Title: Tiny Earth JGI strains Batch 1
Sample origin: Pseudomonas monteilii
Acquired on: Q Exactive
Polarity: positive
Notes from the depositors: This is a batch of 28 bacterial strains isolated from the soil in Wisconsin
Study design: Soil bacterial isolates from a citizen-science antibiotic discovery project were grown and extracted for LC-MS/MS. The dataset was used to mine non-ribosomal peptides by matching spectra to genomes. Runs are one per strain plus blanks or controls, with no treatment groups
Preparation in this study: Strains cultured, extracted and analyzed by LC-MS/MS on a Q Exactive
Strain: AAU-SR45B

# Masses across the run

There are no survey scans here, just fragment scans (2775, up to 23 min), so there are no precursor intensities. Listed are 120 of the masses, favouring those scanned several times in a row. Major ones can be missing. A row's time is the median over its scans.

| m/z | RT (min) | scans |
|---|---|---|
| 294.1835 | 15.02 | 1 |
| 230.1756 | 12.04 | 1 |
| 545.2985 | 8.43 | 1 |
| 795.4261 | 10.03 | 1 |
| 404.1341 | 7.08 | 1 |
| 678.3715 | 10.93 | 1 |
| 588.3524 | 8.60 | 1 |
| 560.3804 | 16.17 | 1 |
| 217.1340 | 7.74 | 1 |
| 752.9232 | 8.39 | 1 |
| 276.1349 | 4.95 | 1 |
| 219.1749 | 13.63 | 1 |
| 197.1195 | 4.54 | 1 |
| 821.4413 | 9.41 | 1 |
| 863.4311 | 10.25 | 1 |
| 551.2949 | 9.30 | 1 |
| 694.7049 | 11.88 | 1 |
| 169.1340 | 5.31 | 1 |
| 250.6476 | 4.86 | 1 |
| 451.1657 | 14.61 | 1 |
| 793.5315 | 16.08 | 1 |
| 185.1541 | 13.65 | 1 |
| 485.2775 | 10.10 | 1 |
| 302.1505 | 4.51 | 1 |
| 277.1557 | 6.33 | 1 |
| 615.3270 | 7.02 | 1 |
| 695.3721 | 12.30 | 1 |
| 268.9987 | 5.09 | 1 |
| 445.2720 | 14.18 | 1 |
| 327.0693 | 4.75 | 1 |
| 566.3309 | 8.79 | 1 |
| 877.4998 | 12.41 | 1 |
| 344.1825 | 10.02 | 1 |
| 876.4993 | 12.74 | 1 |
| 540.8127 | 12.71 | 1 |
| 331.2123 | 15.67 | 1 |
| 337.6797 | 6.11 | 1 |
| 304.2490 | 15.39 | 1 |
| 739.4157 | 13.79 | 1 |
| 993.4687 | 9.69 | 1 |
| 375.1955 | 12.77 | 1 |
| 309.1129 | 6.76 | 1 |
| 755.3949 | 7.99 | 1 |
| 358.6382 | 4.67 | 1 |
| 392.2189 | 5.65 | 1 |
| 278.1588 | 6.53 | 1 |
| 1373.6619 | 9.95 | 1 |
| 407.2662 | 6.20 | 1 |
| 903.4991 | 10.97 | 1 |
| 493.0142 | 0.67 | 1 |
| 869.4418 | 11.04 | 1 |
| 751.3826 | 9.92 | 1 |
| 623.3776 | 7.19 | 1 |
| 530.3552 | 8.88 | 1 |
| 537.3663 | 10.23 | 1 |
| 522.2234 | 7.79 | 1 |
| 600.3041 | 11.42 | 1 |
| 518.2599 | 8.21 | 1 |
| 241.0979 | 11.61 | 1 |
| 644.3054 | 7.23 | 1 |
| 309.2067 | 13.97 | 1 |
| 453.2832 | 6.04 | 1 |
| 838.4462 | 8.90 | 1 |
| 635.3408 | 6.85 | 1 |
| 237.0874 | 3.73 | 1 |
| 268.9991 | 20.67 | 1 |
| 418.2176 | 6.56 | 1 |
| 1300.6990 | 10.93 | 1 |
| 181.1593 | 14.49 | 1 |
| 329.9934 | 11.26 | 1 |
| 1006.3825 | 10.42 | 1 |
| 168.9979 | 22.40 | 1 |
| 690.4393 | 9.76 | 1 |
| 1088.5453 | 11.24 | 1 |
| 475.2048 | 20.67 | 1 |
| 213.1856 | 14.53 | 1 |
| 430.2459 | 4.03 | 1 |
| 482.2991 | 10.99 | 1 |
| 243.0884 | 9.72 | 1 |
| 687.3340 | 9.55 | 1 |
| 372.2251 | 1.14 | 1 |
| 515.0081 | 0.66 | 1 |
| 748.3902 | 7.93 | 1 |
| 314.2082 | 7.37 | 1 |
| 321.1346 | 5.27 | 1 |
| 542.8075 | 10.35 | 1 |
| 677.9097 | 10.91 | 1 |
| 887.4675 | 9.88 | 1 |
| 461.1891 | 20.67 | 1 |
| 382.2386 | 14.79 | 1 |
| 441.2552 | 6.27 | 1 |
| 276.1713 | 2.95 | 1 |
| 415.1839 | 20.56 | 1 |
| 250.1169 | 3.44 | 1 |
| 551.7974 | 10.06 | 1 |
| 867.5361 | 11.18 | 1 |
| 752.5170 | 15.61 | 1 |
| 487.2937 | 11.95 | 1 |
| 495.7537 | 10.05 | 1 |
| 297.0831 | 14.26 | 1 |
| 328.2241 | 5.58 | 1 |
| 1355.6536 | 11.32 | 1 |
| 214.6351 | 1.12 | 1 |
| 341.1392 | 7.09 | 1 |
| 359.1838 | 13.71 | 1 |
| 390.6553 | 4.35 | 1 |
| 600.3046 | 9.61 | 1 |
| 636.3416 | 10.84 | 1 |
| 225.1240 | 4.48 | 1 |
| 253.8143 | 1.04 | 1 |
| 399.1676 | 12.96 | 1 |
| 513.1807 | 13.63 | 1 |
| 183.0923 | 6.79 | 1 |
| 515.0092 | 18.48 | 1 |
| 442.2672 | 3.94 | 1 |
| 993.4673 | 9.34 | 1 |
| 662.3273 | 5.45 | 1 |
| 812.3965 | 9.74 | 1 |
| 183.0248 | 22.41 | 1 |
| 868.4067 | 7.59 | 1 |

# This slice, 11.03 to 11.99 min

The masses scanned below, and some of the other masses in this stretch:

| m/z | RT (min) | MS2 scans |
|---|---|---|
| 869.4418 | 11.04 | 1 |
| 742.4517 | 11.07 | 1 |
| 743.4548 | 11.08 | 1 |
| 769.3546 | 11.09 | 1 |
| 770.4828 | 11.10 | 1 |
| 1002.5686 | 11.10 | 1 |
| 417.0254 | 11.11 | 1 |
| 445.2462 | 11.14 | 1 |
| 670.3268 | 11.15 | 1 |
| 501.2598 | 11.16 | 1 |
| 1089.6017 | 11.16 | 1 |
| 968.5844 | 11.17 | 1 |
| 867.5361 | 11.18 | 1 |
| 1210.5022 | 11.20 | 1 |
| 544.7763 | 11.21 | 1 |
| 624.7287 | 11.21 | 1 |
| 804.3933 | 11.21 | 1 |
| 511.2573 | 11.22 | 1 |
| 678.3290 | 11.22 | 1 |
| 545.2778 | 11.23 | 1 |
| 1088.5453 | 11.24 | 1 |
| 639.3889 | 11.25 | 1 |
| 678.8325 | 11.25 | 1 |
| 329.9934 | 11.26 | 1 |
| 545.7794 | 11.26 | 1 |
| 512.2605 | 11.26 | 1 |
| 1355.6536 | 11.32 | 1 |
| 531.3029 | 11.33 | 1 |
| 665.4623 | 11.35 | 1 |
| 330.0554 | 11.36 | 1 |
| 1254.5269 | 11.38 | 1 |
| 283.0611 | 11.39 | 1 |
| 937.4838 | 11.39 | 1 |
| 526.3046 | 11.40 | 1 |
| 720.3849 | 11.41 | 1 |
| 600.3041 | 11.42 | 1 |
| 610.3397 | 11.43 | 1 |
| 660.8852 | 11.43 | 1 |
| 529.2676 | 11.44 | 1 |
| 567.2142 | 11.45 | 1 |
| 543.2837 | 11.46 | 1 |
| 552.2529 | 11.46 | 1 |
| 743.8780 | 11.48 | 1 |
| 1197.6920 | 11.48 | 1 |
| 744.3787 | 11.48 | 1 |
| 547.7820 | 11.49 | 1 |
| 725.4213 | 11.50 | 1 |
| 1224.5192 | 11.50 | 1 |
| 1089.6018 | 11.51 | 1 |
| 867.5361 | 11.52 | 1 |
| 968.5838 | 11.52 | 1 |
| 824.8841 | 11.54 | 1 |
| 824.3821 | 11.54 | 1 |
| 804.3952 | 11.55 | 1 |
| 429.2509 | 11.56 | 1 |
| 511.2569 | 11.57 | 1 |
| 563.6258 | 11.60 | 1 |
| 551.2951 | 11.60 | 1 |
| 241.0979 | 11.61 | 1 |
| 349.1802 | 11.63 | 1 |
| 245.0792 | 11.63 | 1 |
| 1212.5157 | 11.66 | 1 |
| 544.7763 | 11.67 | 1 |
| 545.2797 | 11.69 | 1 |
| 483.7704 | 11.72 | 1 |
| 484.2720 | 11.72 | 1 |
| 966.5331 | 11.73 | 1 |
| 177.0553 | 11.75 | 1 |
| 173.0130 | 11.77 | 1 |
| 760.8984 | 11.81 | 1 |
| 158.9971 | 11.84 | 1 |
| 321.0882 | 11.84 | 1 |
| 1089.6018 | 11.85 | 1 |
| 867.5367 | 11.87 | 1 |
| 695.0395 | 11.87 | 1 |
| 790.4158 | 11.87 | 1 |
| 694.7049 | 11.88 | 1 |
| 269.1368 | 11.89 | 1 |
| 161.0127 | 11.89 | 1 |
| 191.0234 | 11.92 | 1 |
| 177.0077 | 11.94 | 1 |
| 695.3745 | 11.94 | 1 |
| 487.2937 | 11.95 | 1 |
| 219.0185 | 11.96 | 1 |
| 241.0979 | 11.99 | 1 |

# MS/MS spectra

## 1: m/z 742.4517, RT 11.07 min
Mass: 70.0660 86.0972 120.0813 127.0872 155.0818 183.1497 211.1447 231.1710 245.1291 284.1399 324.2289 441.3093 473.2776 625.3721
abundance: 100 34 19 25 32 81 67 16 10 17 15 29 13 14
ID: Likely formula C38H59N7O8 ([M+H]+, ion C38H60N7O8+). (p = 0.98).
Candidates for C38H59N7O8 [M+H]+, with the chance of each: CCC(C)C(NC(=O)C(NC(=O)C1CCCN1C(=O)C(Cc1ccccc1)NC(=O)C1CCCN1C(=O)CN)C(C)CC)C(=O)NC(C(=O)O)C(C)C, p=0.48 | CCC(C)C(NC(=O)C1CCCN1C(=O)C(Cc1ccccc1)NC(=O)C1CCCN1C(=O)CN)C(=O)NC(CC(C)C)C(=O)NC(C(=O)O)C(C)C, p=0.12 | none of these, p=0.40
Peaks: 70.0660 C4H8N+ | 86.0972 C5H12N+ | 120.0813 C8H10N+ | 127.0872 C6H11N2O+ | 155.0818 C7H11N2O2+ | 183.1497 C10H19N2O+ | 211.1447 C11H19N2O2+ | 231.1710 C11H23N2O3+ | 245.1291 C14H17N2O2+ | 284.1399 C16H18N3O2+ | 324.2289 C17H30N3O3+ | 441.3093 C22H41N4O5+ | 473.2776 C25H37N4O5+ | 625.3721 C33H49N6O6+ loss of C5H11NO2

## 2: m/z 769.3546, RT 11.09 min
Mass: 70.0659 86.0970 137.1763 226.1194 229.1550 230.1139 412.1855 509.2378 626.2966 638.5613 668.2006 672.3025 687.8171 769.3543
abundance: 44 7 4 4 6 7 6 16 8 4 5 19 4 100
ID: Likely formula C39H50N6O9 ([M+Na]+, ion C39H50N6NaO9+). (p = 0.94).
Peaks: 70.0659 C4H8N+ | 86.0970 C5H12N+ | 226.1194 C10H16N3O3+ | 229.1550 C11H21N2O3+ | 230.1139 C9H16N3O4+ | 412.1855 C20H27N3NaO5+ | 626.2966 C33H41N5NaO6+ loss of C6H9NO3 | 672.3025 C34H43N5NaO8+ loss of C5H7NO | 769.3543 C39H50N6NaO9+ precursor

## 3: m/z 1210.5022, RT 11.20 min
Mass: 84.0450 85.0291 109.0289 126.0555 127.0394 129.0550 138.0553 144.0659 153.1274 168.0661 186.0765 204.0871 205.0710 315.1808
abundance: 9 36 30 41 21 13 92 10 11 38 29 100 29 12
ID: Fragments with one fitting formula: 168.0661 C8H10NO3+, 144.0659 C6H10NO3+, 138.0553 C7H8NO2+, 129.0550 C6H9O3+, 127.0394 C6H7O3+, 126.0555 C6H8NO2+, 109.0289 C6H5O2+, 85.0291 C4H5O2+, 84.0450 C4H6NO+.

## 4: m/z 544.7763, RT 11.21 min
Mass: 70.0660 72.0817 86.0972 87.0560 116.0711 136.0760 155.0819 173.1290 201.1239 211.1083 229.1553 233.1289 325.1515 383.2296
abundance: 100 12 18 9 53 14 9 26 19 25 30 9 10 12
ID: Fragments with one fitting formula: 173.1290 C8H17N2O2+, 155.0819 C7H11N2O2+, 136.0760 C8H10NO+, 116.0711 C5H10NO2+, 87.0560 C3H7N2O+, 86.0972 C5H12N+.

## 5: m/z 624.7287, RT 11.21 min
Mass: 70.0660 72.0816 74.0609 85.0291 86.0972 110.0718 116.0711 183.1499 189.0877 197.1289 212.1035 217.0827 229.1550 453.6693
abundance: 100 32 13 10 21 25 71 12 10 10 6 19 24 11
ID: Fragments with one fitting formula: 116.0711 C5H10NO2+, 110.0718 C5H8N3+, 85.0291 C4H5O2+.

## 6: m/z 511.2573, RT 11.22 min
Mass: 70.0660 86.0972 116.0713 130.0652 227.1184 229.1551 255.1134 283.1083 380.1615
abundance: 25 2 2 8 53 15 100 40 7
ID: Likely formula C27H34N4O6 ([M+H]+, ion C27H35N4O6+). (p = 0.96).
Peaks: 70.0660 C4H8N+ | 130.0652 C9H8N+ | 227.1184 C14H15N2O+ | 229.1551 C11H21N2O3+ | 255.1134 C15H15N2O2+ | 283.1083 C16H15N2O3+ | 380.1615 C21H22N3O4+ loss of C6H13NO2

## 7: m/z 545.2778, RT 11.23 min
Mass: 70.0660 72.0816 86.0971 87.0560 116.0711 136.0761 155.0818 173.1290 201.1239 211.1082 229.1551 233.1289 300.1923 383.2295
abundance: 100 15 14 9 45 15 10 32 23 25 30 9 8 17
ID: Fragments with one fitting formula: 173.1290 C8H17N2O2+, 155.0818 C7H11N2O2+, 136.0761 C8H10NO+, 116.0711 C5H10NO2+, 87.0560 C3H7N2O+, 86.0971 C5H12N+.

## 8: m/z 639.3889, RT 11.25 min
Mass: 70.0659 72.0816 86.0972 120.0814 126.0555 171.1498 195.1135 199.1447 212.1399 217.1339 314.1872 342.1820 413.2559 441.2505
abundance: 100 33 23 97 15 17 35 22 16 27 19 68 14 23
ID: Tentative composition C34H51N6O6+. (p = 0.51).
Candidates for C34H50N6O6 [M+H]+, with the chance of each: CC(C)C1NC(=O)C(Cc2ccccc2)NC(=O)C2CCCN2C(=O)C2CCCN2C(=O)C(C(C)C)NC(=O)C(C(C)C)NC1=O (in silico), p=0.10 | none of these, p=0.90
Peaks: 70.0659 C4H8N+ | 72.0816 C4H10N+ | 86.0972 C5H12N+ | 120.0814 C8H10N+ | 126.0555 C6H8NO2+ | 171.1498 C9H19N2O+ | 195.1135 C10H15N2O2+ | 199.1447 C10H19N2O2+ | 212.1399 C10H18N3O2+ | 217.1339 C13H17N2O+ | 314.1872 C18H24N3O2+ | 342.1820 C19H24N3O3+ | 413.2559 C23H33N4O3+ | 441.2505 C24H33N4O4+ loss of C10H18N2O2

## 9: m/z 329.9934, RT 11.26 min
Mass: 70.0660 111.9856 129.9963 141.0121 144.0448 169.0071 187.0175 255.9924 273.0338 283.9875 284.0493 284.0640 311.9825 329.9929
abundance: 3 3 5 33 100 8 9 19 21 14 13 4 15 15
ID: Precursor loses H2O to 311.9825, CH2O2 to 283.9875, C2H2O3 to 255.9924.

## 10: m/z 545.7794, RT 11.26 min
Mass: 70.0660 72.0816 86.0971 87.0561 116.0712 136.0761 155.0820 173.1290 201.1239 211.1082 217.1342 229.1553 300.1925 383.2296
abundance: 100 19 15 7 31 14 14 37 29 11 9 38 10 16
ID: Fragments with one fitting formula: 173.1290 C8H17N2O2+, 155.0820 C7H11N2O2+, 136.0761 C8H10NO+, 116.0712 C5H10NO2+, 87.0561 C3H7N2O+, 86.0971 C5H12N+.

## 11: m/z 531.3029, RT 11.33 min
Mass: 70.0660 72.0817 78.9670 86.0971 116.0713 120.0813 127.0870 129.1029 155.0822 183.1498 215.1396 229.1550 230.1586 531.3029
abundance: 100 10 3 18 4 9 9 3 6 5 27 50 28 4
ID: Fragments with one fitting formula: 155.0822 C7H11N2O2+, 127.0870 C6H11N2O+, 120.0813 C8H10N+, 86.0971 C5H12N+.

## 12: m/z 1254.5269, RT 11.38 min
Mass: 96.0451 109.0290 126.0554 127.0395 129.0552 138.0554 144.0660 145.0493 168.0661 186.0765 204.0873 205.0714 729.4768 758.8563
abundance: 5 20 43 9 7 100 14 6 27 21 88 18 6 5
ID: Fragments with one fitting formula: 168.0661 C8H10NO3+, 144.0660 C6H10NO3+, 138.0554 C7H8NO2+, 129.0552 C6H9O3+, 127.0395 C6H7O3+, 126.0554 C6H8NO2+, 109.0290 C6H5O2+, 96.0451 C5H6NO+.

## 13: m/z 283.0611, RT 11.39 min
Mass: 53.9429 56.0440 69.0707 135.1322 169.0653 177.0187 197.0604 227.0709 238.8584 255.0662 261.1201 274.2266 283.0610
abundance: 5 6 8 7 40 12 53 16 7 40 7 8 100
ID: Ion formula C16H11O5+; adduct and structure open. (p = 1.00).
Peaks: 169.0653 C12H9O+ loss of C4H2O4 | 177.0187 C9H5O4+ loss of C7H6O | 197.0604 C13H9O2+ loss of C3H2O3 | 227.0709 C14H11O3+ loss of C2O2 | 255.0662 C15H11O4+ loss of CO | 283.0610 C16H11O5+ precursor

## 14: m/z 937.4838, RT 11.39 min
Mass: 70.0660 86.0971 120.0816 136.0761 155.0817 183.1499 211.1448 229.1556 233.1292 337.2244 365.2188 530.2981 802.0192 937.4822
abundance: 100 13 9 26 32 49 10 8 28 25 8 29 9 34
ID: Tentative composition C50H65N8O10+. (p = 0.83).
Peaks: 70.0660 C4H8N+ | 86.0971 C5H12N+ | 120.0816 C8H10N+ | 136.0761 C8H10NO+ | 155.0817 C7H11N2O2+ | 183.1499 C10H19N2O+ | 211.1448 C11H19N2O2+ | 229.1556 C11H21N2O3+ | 233.1292 C13H17N2O2+ | 337.2244 C17H29N4O3+ | 937.4822 C50H65N8O10+ precursor

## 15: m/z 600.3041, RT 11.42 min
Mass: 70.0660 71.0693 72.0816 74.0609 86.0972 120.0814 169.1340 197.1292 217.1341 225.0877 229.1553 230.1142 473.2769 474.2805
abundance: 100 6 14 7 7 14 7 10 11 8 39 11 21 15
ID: Tentative composition C30H42N5O8+. (p = 0.51).
Peaks: 70.0660 C4H8N+ | 72.0816 C4H10N+ | 74.0609 C3H8NO+ | 86.0972 C5H12N+ | 120.0814 C8H10N+ | 169.1340 C9H17N2O+ | 197.1292 C10H17N2O2+ | 217.1341 C13H17N2O+ | 225.0877 C10H13N2O4+ | 229.1553 C11H21N2O3+ | 230.1142 C9H16N3O4+ | 473.2769 C25H37N4O5+ loss of C5H5NO3

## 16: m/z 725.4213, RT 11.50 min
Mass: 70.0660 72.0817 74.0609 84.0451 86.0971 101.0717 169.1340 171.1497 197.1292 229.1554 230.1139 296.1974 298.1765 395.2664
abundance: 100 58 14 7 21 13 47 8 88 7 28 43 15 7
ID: Likely formula C33H56N8O10 ([M+H]+, ion C33H57N8O10+). (p = 0.92).
Peaks: 70.0660 C4H8N+ | 72.0817 C4H10N+ | 74.0609 C3H8NO+ | 84.0451 C4H6NO+ | 86.0971 C5H12N+ | 101.0717 C4H9N2O+ | 169.1340 C9H17N2O+ | 171.1497 C9H19N2O+ | 197.1292 C10H17N2O2+ | 229.1554 C11H21N2O3+ | 230.1139 C9H16N3O4+ | 296.1974 C15H26N3O3+ | 298.1765 C14H24N3O4+

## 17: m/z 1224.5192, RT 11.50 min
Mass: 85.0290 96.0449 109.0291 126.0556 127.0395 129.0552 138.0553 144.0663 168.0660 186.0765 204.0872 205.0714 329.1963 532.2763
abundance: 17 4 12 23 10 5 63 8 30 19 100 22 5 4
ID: Fragments with one fitting formula: 168.0660 C8H10NO3+, 144.0663 C6H10NO3+, 138.0553 C7H8NO2+, 129.0552 C6H9O3+, 127.0395 C6H7O3+, 126.0556 C6H8NO2+, 109.0291 C6H5O2+, 85.0290 C4H5O2+.

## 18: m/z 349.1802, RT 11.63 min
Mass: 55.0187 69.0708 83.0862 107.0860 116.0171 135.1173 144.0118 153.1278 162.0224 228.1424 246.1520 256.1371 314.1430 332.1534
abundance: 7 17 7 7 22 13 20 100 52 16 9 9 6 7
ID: Likely formula C15H28N2O5S ([M+H]+, ion C15H29N2O5S+). (p = 0.76).
Peaks: 55.0187 C3H3O+ | 69.0708 C5H9+ | 83.0862 C6H11+ | 107.0860 C8H11+ | 116.0171 C4H6NOS+ | 135.1173 C10H15+ | 144.0118 C5H6NO2S+ | 153.1278 C10H17O+ loss of C5H12N2O4S | 162.0224 C5H8NO3S+ loss of C10H21NO2 | 228.1424 C12H22NOS+ loss of C3H7NO4 | 256.1371 C13H22NO2S+ loss of C2H7NO3 | 314.1430 C15H24NO4S+ loss of H2O + NH3 | 332.1534 C15H26NO5S+ loss of NH3

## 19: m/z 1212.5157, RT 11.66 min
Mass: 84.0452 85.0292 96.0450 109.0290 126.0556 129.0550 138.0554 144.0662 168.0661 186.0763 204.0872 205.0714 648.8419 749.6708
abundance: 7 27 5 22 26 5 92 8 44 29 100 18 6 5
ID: Fragments with one fitting formula: 168.0661 C8H10NO3+, 144.0662 C6H10NO3+, 138.0554 C7H8NO2+, 126.0556 C6H8NO2+, 109.0290 C6H5O2+, 96.0450 C5H6NO+, 85.0292 C4H5O2+, 84.0452 C4H6NO+.

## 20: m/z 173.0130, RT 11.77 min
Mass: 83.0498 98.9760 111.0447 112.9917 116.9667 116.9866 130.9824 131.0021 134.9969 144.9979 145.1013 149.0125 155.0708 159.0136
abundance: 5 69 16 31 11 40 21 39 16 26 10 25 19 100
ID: Likely calcium adduct ion: CaC5H9O4+. (p = 0.53)

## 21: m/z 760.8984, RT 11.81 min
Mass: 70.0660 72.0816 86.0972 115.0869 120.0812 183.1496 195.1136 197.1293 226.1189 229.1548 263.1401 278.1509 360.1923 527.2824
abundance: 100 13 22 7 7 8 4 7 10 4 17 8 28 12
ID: Fragments with one fitting formula: 120.0812 C8H10N+, 115.0869 C5H11N2O+, 86.0972 C5H12N+.

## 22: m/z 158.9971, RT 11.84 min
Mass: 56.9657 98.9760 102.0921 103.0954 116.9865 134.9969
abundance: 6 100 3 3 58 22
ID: Reads as inorganic or metal-containing ion. (p = 0.80)

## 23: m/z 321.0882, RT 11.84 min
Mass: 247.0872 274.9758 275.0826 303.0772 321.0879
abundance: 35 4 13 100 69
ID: Likely formula C18H12N2O4 ([M+H]+, ion C18H13N2O4+). (p = 0.96).
Peaks: 247.0872 C16H11N2O+ loss of C2H2O3 | 275.0826 C17H11N2O2+ loss of CH2O2 | 303.0772 C18H11N2O3+ loss of H2O | 321.0879 C18H13N2O4+ precursor

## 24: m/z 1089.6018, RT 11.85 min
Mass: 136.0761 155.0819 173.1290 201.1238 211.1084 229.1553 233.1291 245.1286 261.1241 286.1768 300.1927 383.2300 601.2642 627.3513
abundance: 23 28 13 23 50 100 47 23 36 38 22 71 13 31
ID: [M+H]+ of C55H80N10O13; a weak lead is CCC(C)C(NC(=O)C1CCCN1C(=O)CNC(=O)C1CCCN1C(=O)C(Cc1ccccc1)NC(=O)C1CCCN1C(=O)C(Cc1ccc(O)cc1)NC(=O)C(NC(=O)C(CC(C)C)NC(=O)C(N)CO)C(C)C)C(=O)O or something close to it. (p = 0.51).
Peaks: 136.0761 C8H10NO+ | 155.0819 C7H11N2O2+ | 173.1290 C8H17N2O2+ | 201.1238 C9H17N2O3+ | 211.1084 C10H15N2O3+ | 229.1553 C11H21N2O3+ | 233.1291 C13H17N2O2+ | 245.1286 C14H17N2O2+ | 261.1241 C14H17N2O3+ | 286.1768 C13H24N3O4+ | 300.1927 C14H26N3O4+

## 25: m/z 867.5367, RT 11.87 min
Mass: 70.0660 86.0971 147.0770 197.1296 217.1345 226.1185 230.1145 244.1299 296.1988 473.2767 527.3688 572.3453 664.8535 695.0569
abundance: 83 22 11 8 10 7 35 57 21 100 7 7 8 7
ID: Likely formula C45H70N8O9 ([M+H]+, ion C45H71N8O9+). This scan alone may not settle the call. (p = 0.79).
Peaks: 70.0660 C4H8N+ | 86.0971 C5H12N+ | 147.0770 C5H11N2O3+ | 197.1296 C10H17N2O2+ | 217.1345 C13H17N2O+ | 226.1185 C10H16N3O3+ | 230.1145 C9H16N3O4+ | 244.1299 C10H18N3O4+ | 296.1988 C15H26N3O3+ | 527.3688 C24H47N8O5+ | 572.3453 C30H46N5O6+

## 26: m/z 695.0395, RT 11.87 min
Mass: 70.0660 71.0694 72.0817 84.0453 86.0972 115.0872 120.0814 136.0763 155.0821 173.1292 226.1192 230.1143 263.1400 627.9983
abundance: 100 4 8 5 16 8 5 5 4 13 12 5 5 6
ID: Fragments with one fitting formula: 173.1292 C8H17N2O2+, 115.0872 C5H11N2O+, 86.0972 C5H12N+.

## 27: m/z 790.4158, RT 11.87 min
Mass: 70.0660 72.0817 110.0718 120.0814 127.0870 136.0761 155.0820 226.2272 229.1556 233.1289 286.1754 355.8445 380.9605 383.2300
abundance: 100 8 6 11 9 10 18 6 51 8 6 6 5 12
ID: [M+H]+ of C41H55N7O9; a weak lead is CCC(C)C(NC(=O)C1CCCN1C(=O)CNC(=O)C1CCCN1C(=O)C(Cc1ccccc1)NC(=O)C1CCCN1C(=O)C(N)Cc1ccc(O)cc1)C(=O)O or something close to it. (p = 0.67).
Peaks: 70.0660 C4H8N+ | 72.0817 C4H10N+ | 110.0718 C5H8N3+ | 120.0814 C8H10N+ | 127.0870 C6H11N2O+ | 136.0761 C8H10NO+ | 155.0820 C7H11N2O2+ | 229.1556 C11H21N2O3+ | 233.1289 C13H17N2O2+

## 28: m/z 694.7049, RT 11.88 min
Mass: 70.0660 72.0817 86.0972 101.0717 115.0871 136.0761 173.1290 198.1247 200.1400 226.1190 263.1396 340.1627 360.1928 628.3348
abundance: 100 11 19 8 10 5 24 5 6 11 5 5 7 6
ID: Fragments with one fitting formula: 173.1290 C8H17N2O2+, 115.0871 C5H11N2O+, 101.0717 C4H9N2O+, 86.0972 C5H12N+.

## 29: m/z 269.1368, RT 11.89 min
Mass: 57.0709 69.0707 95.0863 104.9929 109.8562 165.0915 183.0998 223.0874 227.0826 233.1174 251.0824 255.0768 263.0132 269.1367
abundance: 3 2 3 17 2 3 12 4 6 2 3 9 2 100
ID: Tentative composition C12H22NaO5+. The call may need more than this one scan.

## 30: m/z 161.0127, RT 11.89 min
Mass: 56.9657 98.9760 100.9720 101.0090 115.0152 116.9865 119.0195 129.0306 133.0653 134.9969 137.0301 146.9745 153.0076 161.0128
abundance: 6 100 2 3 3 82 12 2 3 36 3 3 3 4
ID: Likely magnesium adduct ion: MgC4H9O3S+. (p = 0.77)

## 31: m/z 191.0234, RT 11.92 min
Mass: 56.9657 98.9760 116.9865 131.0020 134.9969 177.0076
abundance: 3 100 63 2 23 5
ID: Likely calcium adduct ion: CaC5H11O5+. (p = 0.88)

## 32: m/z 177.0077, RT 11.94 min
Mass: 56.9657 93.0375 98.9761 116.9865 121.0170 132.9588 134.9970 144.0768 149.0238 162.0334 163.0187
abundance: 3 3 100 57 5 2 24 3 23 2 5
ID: Likely calcium adduct ion: CaC4H9O5+. (p = 0.91)

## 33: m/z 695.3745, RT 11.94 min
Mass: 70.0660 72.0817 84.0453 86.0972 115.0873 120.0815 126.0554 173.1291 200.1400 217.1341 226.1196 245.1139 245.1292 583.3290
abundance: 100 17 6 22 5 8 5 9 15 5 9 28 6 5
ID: Fragments with one fitting formula: 173.1291 C8H17N2O2+, 126.0554 C6H8NO2+, 120.0815 C8H10N+, 115.0873 C5H11N2O+, 86.0972 C5H12N+.

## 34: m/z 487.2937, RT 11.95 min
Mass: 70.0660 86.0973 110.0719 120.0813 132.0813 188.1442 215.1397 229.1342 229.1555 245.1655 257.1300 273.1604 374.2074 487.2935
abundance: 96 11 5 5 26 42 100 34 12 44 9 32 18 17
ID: Likely formula C26H38N4O5 ([M+H]+, ion C26H39N4O5+). This scan alone may not settle the call. (p = 0.73).
Peaks: 70.0660 C4H8N+ | 86.0973 C5H12N+ | 110.0719 C5H8N3+ | 120.0813 C8H10N+ | 132.0813 C9H10N+ | 188.1442 C13H18N+ | 215.1397 C10H19N2O3+ | 229.1342 C14H17N2O+ | 229.1555 C11H21N2O3+ | 245.1655 C15H21N2O+ | 257.1300 C15H17N2O2+ | 273.1604 C16H21N2O2+ | 487.2935 C26H39N4O5+ precursor

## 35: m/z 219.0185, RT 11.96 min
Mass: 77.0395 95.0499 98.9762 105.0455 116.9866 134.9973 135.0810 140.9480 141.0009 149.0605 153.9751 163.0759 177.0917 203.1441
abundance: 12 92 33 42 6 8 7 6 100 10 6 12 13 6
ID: Fragments with one fitting formula: 105.0455 C6H5N2+.

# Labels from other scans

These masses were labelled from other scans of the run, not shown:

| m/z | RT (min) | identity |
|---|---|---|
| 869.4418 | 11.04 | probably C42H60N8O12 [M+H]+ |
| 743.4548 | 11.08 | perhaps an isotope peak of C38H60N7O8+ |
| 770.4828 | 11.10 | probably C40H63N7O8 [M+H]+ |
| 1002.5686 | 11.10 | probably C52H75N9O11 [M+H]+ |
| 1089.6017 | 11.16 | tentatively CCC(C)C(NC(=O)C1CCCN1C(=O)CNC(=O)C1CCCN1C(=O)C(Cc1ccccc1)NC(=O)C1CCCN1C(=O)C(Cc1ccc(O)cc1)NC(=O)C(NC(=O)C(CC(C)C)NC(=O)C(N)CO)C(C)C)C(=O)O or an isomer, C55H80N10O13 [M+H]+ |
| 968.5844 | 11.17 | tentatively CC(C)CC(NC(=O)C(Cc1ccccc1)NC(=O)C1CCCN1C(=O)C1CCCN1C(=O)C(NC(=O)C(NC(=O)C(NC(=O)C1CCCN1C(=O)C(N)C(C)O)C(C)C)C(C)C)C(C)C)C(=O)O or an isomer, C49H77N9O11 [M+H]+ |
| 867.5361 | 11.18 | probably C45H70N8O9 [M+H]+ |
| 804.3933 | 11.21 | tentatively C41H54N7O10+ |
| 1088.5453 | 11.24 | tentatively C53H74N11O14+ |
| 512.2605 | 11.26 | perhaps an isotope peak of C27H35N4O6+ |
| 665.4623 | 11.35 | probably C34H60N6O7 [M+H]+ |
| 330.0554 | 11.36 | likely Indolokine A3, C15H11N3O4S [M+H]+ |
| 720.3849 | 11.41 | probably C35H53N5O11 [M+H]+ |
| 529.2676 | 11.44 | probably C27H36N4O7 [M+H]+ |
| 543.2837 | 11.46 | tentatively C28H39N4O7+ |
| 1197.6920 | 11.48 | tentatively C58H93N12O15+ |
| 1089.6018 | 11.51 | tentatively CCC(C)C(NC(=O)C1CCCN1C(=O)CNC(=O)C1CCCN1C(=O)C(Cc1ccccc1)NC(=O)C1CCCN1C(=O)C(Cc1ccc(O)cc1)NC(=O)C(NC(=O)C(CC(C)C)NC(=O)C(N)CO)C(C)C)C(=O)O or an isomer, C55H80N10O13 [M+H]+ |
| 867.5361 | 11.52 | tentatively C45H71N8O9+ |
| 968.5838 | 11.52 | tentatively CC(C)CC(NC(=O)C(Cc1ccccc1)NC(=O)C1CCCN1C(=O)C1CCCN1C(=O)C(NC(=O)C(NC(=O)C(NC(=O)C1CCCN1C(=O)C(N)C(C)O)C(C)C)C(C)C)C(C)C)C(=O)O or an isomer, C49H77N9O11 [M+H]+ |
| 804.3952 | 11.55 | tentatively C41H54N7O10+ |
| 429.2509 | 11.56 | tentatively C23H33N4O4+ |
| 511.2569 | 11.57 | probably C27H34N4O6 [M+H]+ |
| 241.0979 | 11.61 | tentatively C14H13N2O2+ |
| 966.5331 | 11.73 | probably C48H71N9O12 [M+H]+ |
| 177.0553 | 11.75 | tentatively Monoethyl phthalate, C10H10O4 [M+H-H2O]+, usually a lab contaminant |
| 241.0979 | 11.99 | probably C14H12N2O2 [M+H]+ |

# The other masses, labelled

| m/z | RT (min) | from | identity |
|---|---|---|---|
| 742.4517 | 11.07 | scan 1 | probably C38H59N7O8 [M+H]+ |
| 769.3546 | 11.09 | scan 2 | probably C39H50N6O9 [M+Na]+ |
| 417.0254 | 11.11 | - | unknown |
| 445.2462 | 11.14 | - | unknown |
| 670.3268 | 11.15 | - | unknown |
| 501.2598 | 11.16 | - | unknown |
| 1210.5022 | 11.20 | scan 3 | unknown |
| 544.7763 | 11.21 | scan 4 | unknown |
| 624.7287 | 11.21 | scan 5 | unknown |
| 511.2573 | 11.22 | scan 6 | probably C27H34N4O6 [M+H]+ |
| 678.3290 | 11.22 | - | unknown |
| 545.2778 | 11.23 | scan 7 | unknown |
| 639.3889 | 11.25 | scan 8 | tentatively C34H51N6O6+ |
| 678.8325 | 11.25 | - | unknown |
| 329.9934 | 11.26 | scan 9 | unknown |
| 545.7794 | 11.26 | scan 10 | unknown |
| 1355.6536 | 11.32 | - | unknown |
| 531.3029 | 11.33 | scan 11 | unknown |
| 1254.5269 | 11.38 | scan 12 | unknown |
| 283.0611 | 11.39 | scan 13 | C16H11O5+ |
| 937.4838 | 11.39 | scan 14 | tentatively C50H65N8O10+ |
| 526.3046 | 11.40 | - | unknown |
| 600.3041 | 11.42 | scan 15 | tentatively C30H42N5O8+ |
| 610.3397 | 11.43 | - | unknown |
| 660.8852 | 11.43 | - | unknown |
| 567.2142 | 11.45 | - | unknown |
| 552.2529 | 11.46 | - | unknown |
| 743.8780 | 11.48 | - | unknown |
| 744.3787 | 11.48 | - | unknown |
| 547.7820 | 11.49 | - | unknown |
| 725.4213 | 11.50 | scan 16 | probably C33H56N8O10 [M+H]+ |
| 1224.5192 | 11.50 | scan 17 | unknown |
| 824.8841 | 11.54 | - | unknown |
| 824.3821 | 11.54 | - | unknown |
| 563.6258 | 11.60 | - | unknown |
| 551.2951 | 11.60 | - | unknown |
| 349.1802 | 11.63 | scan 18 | probably C15H28N2O5S [M+H]+ |
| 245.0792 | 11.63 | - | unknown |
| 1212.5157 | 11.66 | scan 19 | unknown |
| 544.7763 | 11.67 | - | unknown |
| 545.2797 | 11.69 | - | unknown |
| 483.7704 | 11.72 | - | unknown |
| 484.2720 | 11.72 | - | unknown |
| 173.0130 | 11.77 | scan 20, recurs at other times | probably a calcium adduct ion (perhaps background, or a peak's tail) |
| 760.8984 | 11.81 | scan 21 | unknown |
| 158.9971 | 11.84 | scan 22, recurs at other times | probably an inorganic or metal-containing ion (perhaps background, or a peak's tail) |
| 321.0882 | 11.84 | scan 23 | probably C18H12N2O4 [M+H]+ |
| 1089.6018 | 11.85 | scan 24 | tentatively CCC(C)C(NC(=O)C1CCCN1C(=O)CNC(=O)C1CCCN1C(=O)C(Cc1ccccc1)NC(=O)C1CCCN1C(=O)C(Cc1ccc(O)cc1)NC(=O)C(NC(=O)C(CC(C)C)NC(=O)C(N)CO)C(C)C)C(=O)O or an isomer, C55H80N10O13 [M+H]+ |
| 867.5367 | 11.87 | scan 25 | probably C45H70N8O9 [M+H]+ |
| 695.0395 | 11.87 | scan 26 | unknown |
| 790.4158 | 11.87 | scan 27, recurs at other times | tentatively CCC(C)C(NC(=O)C1CCCN1C(=O)CNC(=O)C1CCCN1C(=O)C(Cc1ccccc1)NC(=O)C1CCCN1C(=O)C(N)Cc1ccc(O)cc1)C(=O)O or an isomer, C41H55N7O9 [M+H]+ (perhaps background, or a peak's tail) |
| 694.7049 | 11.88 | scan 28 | unknown |
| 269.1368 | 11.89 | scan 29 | tentatively C12H22NaO5+ |
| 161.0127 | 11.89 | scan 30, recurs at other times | probably a magnesium adduct ion (perhaps background, or a peak's tail) |
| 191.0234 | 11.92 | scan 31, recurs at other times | probably a calcium adduct ion (perhaps background, or a peak's tail) |
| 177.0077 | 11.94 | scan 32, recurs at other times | probably a calcium adduct ion (perhaps background, or a peak's tail) |
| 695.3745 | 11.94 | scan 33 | unknown |
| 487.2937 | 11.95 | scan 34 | probably C26H38N4O5 [M+H]+ |
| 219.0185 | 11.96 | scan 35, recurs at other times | unknown (perhaps background, or a peak's tail) |